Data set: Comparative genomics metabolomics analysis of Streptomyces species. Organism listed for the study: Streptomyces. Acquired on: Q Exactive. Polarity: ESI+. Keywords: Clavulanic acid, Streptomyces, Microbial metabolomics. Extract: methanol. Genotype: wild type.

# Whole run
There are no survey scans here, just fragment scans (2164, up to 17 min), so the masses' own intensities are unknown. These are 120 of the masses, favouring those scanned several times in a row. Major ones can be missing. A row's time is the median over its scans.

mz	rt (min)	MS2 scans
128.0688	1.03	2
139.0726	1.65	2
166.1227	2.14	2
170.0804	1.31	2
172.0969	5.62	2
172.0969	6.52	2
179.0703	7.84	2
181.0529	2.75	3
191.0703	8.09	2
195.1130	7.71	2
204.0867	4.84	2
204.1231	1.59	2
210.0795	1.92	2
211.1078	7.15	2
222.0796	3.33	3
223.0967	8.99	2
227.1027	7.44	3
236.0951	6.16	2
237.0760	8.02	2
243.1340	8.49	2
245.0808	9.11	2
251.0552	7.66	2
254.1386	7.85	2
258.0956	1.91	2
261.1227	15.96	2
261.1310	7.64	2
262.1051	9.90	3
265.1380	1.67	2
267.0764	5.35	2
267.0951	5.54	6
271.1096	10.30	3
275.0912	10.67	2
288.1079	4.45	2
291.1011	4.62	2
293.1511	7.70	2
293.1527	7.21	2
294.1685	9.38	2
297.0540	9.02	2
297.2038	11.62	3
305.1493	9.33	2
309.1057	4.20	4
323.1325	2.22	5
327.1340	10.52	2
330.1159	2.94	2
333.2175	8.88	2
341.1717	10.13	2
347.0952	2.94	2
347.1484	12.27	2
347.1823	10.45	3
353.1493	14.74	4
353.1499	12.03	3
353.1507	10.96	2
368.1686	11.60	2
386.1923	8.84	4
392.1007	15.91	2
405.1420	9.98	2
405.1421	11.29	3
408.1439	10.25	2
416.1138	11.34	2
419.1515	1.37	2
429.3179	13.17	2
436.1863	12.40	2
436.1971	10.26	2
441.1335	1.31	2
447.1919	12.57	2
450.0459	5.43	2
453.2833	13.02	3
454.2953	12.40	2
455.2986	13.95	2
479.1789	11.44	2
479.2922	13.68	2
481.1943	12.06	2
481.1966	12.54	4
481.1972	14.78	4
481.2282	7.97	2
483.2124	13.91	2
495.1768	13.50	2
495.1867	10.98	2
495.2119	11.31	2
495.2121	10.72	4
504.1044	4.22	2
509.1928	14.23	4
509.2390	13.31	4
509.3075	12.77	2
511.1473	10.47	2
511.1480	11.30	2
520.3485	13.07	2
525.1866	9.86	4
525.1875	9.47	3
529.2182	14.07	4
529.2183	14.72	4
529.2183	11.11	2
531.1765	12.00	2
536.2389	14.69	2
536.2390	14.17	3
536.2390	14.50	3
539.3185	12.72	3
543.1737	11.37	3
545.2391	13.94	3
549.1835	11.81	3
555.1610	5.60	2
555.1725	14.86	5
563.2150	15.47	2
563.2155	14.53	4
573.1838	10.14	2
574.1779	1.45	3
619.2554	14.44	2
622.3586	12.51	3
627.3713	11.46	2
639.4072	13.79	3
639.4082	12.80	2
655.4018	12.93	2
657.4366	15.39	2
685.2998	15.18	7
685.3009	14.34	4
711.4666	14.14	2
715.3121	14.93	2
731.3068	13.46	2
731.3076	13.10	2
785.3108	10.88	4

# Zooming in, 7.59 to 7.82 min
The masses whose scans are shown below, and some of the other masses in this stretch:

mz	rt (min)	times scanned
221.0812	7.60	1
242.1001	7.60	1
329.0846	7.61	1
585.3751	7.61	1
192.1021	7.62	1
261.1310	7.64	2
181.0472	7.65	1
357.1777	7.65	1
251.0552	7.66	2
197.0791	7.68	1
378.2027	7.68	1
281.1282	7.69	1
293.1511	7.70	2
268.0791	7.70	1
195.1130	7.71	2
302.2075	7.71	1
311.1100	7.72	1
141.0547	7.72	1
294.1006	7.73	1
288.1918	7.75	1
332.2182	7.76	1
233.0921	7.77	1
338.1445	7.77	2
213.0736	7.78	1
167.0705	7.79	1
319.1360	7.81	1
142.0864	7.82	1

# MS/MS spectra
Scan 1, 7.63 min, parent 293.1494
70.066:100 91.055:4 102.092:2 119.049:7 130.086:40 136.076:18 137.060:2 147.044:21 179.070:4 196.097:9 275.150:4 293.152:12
Ion C15H21N2O4+, likely [M+H]+ of C15H20N2O4; structure open. Class: Carboxylic acids and derivatives.

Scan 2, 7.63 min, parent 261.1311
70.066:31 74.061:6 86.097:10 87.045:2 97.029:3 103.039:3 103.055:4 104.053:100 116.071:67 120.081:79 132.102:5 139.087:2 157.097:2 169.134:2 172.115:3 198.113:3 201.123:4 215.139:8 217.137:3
Small ions: 132.102 C6H14NO2+, 120.081 C8H10N+, 116.071 C5H10NO2+, 86.097 C5H12N+, 74.061 C3H8NO+. Often a marker: 120.081 (phenylalanine immonium); isomers are possible.

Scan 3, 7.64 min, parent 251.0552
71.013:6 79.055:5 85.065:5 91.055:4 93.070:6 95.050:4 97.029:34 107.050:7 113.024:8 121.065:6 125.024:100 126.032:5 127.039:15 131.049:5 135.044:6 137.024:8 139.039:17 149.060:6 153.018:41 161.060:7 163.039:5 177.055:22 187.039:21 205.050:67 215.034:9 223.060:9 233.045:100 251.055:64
Assigned product ions: 233.045 C12H9O5+, 205.050 C11H9O4+, 125.024 C6H5O3+. Ion C12H11O6+, likely [M+H]+ of C12H10O6; structure open.
Structure candidates for C12H10O6 [M+H]+, most likely first:
  3-(2,3,6-trihydroxyphenyl)benzene-1,2,4-triol, Oc1ccc(O)c(-c2c(O)ccc(O)c2O)c1O: 26%
  5-(2,4,5-trihydroxyphenyl)benzene-1,2,4-triol, Oc1cc(O)c(-c2cc(O)c(O)cc2O)cc1O: 19%
  Difucol, Oc1cc(O)c(-c2c(O)cc(O)cc2O)c(O)c1: 4%
  1,2-bis(2-hydroxypyran-2-yl)ethane-1,2-dione, O=C(C(=O)C1(O)C=CC=CO1)C1(O)C=CC=CO1: 3%
  other: 48%

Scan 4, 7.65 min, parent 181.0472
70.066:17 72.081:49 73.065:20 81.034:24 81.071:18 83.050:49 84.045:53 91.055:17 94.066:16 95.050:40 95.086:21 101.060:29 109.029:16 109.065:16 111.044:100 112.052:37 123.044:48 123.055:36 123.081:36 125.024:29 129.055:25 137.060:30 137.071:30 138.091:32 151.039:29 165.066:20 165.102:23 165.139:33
Small ions: 125.024 C6H5O3+, 123.055 C6H7N2O+, 111.044 C6H7O2+, 95.050 C6H7O+, 83.050 C5H7O+.

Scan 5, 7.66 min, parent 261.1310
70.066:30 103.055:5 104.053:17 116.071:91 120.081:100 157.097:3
Small ions: 120.081 C8H10N+, 116.071 C5H10NO2+. Often a marker: 120.081 (phenylalanine immonium); isomers are possible.

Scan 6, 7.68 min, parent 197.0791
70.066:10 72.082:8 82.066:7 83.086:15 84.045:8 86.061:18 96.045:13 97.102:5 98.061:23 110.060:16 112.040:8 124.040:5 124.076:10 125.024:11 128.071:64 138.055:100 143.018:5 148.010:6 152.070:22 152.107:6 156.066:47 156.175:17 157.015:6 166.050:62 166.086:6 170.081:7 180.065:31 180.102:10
Small ions: 166.050 C8H8NO3+, 156.066 C7H10NO3+, 138.055 C7H8NO2+, 128.071 C6H10NO2+, 86.061 C4H8NO+.

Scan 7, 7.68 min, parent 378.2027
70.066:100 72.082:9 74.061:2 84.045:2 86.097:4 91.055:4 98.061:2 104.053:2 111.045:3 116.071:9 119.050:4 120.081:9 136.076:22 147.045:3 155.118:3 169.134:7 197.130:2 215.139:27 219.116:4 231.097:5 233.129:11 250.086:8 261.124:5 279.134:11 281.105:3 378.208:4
Peaks explained: 215.139 C10H19N2O3+, 70.066 C4H8N+. Tentatively Tyr-Pro-Val, CC(C)C(NC(=O)C1CCCN1C(=O)C(N)Cc1ccc(O)cc1)C(=O)O or a related isomer (C19H27N3O5, [M+H]+). Class: Carboxylic acids and derivatives.

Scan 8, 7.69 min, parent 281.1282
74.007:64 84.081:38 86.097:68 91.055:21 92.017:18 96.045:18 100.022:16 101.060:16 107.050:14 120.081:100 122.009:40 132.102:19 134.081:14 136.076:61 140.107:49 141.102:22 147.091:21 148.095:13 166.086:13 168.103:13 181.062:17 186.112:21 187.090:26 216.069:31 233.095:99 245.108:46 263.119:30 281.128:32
Losses from the precursor: H2O to 263.119, 2 H2O to 245.108. Small ions: 140.107 C8H14NO+, 136.076 C8H10NO+, 120.081 C8H10N+, 86.097 C5H12N+, 84.081 C5H10N+. Often a marker: 136.076 (tyrosine immonium), 120.081 (phenylalanine immonium), 86.097 (leucine or isoleucine immonium); isomers are possible.

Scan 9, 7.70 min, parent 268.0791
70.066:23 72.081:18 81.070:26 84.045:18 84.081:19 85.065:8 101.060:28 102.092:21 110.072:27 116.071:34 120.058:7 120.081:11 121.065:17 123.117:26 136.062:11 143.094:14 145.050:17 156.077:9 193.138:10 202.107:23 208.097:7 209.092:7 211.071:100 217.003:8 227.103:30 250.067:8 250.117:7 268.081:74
Tentative composition C10H15NNaO6+. This ion alone may not settle the call.

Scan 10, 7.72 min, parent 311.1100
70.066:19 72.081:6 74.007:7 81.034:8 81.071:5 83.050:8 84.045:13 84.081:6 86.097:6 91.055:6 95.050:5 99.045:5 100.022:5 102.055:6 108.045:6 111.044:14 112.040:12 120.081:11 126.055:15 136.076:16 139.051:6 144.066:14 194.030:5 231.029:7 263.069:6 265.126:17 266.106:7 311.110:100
Small ions: 144.066 C6H10NO3+, 136.076 C8H10NO+, 126.055 C6H8NO2+, 112.040 C5H6NO2+, 111.044 C6H7O2+. Often a marker: 136.076 (tyrosine immonium); isomers are possible.

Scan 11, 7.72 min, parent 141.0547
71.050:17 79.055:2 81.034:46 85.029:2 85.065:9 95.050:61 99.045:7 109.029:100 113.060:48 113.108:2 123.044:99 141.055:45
Ion C7H9O3+, likely [M+H]+ of C7H8O3; structure open.

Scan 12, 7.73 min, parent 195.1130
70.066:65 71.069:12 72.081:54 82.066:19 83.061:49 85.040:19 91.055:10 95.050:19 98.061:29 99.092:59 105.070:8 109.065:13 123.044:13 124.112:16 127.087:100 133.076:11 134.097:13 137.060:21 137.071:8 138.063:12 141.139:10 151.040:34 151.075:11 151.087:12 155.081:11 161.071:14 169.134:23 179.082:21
Ion C10H15N2O2+, likely [M+H]+ of C10H14N2O2; structure open.

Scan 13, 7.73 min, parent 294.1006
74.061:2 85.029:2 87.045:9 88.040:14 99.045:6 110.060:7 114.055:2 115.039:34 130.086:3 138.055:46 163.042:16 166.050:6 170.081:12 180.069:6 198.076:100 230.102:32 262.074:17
Losses from the precursor: CH4O to 262.074. Assigned ions: 198.076 C9H12NO4+, 138.055 C7H8NO2+. Ion C11H20NO6S+, likely [M+H]+ of C11H19NO6S; structure open.

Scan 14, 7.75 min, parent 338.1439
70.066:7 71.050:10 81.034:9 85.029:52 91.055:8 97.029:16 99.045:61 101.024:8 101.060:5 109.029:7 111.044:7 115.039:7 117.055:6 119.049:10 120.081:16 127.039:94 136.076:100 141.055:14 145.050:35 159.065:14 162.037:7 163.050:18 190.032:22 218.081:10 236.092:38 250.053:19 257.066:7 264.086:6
Assigned ions: 127.039 C6H7O3+, 99.045 C5H7O2+. Tentative composition C13H24NO9+.

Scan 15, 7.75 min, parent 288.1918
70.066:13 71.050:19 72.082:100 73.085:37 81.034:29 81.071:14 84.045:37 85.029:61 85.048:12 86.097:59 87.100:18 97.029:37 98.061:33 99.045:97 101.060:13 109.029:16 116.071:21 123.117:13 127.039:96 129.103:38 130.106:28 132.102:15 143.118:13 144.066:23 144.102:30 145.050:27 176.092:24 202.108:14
Small ions: 129.103 C6H13N2O+, 127.039 C6H7O3+, 99.045 C5H7O2+, 86.097 C5H12N+, 85.029 C4H5O2+. Often a marker: 86.097 (leucine or isoleucine immonium); isomers are possible.

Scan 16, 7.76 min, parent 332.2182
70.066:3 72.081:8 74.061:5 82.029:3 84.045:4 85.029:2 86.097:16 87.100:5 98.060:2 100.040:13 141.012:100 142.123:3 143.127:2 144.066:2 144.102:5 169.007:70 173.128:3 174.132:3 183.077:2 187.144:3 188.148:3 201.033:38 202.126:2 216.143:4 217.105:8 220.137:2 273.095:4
Ion formula C15H30N3O5+; adduct and structure open. A better scan would help confirm this. Much of the strong signal is not assigned to this ion.

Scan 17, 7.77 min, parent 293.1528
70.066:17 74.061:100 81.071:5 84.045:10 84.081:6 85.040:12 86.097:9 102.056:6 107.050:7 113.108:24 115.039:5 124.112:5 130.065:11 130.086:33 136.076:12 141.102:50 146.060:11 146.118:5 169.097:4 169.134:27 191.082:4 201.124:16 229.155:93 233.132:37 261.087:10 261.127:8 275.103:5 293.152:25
Losses from the precursor: C2H4O2 to 233.132. Peaks explained: 229.155 C11H21N2O3+, 74.061 C3H8NO+. Ion C12H25N2O4S+, likely [M+H]+ of C12H24N2O4S; structure open. Class: Carboxylic acids and derivatives.

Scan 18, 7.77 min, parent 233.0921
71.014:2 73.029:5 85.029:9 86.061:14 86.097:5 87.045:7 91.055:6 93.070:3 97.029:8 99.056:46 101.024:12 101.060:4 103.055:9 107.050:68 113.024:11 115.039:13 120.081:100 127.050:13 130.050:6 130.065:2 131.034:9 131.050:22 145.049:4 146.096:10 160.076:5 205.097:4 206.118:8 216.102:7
Fragment formulas: 131.050 C9H7O+, 120.081 C8H10N+, 107.050 C7H7O+, 99.056 C4H7N2O+. Ion formula C12H13N2O3+; adduct and structure open.

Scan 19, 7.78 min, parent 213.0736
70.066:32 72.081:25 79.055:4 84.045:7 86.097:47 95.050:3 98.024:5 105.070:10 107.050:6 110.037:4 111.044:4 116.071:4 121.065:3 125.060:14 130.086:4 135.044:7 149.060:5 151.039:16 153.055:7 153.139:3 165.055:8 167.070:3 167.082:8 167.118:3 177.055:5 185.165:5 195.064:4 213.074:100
Small ions: 167.082 C8H11N2O2+, 84.045 C4H6NO+.

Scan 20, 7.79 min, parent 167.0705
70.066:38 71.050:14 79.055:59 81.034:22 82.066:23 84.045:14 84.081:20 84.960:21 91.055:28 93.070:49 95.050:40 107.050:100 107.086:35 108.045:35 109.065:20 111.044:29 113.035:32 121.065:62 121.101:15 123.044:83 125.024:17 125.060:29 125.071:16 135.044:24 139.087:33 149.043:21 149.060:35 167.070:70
Losses from the precursor: H2O to 149.060, CH2O2 to 121.065, C2H4O2 to 107.050, C2H2O3 to 93.070. Small ions: 123.044 C7H7O2+, 121.065 C8H9O+, 107.050 C7H7O+, 93.070 C7H9+, 79.055 C6H7+.

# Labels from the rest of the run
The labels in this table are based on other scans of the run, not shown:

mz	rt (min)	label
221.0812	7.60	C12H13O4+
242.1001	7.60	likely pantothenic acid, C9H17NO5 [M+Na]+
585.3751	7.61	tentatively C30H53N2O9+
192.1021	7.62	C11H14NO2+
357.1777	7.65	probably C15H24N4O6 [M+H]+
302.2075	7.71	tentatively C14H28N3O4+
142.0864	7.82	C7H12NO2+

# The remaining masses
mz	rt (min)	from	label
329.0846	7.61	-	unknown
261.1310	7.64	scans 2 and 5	unknown
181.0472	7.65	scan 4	unknown
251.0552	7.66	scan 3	probably C12H10O6 [M+H]+
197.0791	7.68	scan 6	unknown
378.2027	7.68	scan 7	tentatively Tyr-Pro-Val or an isomer, C19H27N3O5 [M+H]+
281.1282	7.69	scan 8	unknown
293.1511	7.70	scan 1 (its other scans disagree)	probably C15H20N2O4 [M+H]+
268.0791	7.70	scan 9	tentatively C10H15NNaO6+
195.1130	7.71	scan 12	probably C10H14N2O2 [M+H]+
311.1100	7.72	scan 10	unknown
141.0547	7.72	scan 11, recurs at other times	probably C7H8O3 [M+H]+ (perhaps background, or a peak's tail)
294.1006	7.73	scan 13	probably C11H19NO6S [M+H]+
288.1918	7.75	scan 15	unknown
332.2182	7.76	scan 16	probably C15H30N3O5+ (the spectrum may be mixed)
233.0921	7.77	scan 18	C12H13N2O3+
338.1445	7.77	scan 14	tentatively C13H24NO9+
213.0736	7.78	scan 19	unknown
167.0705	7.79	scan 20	unknown
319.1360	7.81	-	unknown